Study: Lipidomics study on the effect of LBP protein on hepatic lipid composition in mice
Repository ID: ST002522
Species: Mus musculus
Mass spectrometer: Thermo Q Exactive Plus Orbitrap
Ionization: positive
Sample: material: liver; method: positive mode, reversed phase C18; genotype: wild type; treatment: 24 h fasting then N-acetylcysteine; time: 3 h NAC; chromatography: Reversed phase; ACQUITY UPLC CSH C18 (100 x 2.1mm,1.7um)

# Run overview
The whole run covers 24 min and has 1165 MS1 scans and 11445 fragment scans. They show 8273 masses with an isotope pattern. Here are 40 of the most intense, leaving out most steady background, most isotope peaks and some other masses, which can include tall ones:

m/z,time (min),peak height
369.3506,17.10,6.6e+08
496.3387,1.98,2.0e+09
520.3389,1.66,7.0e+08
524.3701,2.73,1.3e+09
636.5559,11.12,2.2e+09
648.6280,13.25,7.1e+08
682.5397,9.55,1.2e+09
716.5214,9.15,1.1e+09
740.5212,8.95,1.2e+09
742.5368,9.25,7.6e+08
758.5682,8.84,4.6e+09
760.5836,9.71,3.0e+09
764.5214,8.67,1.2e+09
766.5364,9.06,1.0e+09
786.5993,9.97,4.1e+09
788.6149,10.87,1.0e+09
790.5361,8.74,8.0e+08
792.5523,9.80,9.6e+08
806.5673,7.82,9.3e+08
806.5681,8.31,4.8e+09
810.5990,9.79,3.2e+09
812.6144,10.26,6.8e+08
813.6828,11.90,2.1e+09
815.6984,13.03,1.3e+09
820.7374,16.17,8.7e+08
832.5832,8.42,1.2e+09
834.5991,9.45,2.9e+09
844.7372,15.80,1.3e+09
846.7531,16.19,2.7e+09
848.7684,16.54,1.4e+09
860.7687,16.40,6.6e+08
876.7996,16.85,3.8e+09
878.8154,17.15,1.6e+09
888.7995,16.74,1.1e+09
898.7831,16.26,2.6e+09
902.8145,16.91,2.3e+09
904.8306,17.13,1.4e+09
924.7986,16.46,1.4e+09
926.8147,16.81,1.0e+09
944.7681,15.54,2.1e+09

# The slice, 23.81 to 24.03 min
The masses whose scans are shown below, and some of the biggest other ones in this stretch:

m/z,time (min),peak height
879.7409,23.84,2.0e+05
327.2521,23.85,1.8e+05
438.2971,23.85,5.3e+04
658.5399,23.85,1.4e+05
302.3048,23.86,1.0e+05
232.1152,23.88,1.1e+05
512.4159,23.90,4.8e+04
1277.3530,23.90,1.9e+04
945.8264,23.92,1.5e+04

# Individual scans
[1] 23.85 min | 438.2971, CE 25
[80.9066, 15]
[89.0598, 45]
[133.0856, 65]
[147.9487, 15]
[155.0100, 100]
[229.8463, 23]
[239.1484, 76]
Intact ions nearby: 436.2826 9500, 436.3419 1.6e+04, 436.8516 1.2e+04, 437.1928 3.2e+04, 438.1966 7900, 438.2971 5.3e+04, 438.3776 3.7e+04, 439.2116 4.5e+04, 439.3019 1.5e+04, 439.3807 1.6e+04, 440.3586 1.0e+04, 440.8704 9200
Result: Ion formula probably C21H45NO6P+. The call may need more than this one scan.
Assigned peaks: 155.0100: C3H8O5P+

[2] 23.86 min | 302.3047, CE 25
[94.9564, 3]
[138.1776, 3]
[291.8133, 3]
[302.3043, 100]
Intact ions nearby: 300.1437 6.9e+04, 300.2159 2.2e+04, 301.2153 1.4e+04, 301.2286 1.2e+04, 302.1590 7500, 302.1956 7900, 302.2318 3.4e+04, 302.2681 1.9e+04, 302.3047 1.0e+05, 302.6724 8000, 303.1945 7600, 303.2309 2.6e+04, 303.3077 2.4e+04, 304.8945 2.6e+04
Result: Ion formula probably C18H40NO2+.

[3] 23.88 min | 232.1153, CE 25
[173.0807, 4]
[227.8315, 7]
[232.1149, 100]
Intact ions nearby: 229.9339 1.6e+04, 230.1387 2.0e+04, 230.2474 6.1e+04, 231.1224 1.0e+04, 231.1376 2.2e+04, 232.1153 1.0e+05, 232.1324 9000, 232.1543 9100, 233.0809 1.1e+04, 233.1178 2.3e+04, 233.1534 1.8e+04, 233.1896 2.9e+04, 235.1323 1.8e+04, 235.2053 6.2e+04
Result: Ion formula probably C8H19NNaO5+. Another ion of the same compound would help confirm this.

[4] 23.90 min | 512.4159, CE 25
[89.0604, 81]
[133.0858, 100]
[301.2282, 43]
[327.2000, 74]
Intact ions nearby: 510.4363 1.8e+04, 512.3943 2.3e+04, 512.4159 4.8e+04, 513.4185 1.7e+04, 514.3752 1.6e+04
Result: C26H58NO8+; most likely C26H54O8 as [M+NH4]+. No structure assigned. Likely class: Organooxygen compounds.
Assigned peaks: 89.0604: C4H9O2+; 133.0858: C6H13O3+
Possible structures for C26H54O8 [M+NH4]+ (probability): Dodecylheptaglycol, CCCCCCCCCCCCOCCOCCOCCOCCOCCOCCOCCO (46%); none of these (54%)

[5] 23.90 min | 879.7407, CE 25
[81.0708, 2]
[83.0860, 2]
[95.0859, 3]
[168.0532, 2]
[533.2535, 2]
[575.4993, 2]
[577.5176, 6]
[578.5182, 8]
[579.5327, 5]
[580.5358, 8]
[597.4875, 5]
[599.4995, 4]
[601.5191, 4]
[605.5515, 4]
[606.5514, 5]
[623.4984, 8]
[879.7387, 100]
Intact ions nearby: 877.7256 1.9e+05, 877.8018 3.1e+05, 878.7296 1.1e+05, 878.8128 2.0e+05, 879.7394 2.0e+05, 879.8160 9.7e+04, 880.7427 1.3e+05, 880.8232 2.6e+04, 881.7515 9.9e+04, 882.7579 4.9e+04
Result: The ion is C55H100NaO6+. Likely class: Glycerolipids. A better scan would help confirm this.
Assigned peaks: 81.0708: C6H9+; 83.0860: C6H11+; 95.0859: C7H11+; 579.5327: C35H72NaO4+; 599.4995: C37H68NaO4+; 879.7387: C55H100NaO6+ precursor

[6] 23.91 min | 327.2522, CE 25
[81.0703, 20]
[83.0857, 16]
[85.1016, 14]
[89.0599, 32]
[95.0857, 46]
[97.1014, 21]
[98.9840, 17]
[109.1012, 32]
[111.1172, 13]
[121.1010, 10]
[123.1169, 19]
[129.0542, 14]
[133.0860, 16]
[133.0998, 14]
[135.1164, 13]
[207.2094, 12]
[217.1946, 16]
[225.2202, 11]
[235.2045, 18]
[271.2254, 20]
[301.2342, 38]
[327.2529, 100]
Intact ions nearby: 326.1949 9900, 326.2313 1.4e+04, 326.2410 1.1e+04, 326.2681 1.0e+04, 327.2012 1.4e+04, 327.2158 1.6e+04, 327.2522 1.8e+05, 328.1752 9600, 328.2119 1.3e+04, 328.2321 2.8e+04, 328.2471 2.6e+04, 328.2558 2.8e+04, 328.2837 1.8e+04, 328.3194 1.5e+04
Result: Ion formula probably C19H35O4+.
Assigned peaks: 81.0703: C6H9+; 83.0857: C6H11+; 85.1016: C6H13+; 95.0857: C7H11+; 97.1014: C7H13+; 109.1012: C8H13+; 111.1172: C8H15+; 121.1010: C9H13+; 123.1169: C9H15+; 129.0542: C6H9O3+ (C13H26O lost); 135.1164: C10H15+ (C9H20O4 lost); 217.1946: C16H25+; 327.2529: C19H35O4+ precursor

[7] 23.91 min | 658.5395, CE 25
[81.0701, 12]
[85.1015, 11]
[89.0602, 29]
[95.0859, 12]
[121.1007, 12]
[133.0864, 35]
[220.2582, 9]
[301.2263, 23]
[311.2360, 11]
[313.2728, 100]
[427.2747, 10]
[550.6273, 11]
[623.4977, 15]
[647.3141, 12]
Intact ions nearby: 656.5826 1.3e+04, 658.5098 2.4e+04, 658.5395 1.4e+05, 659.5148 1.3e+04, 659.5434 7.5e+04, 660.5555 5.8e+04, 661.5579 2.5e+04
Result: The ion is C41H72NO5+. A better scan would help confirm this.

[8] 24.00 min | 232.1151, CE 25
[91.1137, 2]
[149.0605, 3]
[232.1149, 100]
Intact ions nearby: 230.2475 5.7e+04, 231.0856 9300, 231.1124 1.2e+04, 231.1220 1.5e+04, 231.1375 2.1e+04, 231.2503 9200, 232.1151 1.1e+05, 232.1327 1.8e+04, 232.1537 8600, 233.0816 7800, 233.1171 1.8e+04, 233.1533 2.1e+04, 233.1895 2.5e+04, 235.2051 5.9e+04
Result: Ion formula probably C8H19NNaO5+. Another ion of the same compound would help confirm this.

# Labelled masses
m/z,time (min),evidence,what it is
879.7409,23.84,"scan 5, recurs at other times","probably C55H100NaO6+ (perhaps background, or a peak's tail)"
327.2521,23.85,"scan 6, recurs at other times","tentatively C19H35O4+ (perhaps background, or a peak's tail)"
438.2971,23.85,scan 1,tentatively C21H45NO6P+
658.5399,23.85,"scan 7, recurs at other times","probably C41H72NO5+ (perhaps background, or a peak's tail)"
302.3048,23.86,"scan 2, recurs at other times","tentatively C18H40NO2+ (perhaps background, or a peak's tail)"
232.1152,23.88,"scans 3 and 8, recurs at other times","tentatively C8H19NNaO5+ (perhaps background, or a peak's tail)"
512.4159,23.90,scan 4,probably C26H54O8 [M+NH4]+
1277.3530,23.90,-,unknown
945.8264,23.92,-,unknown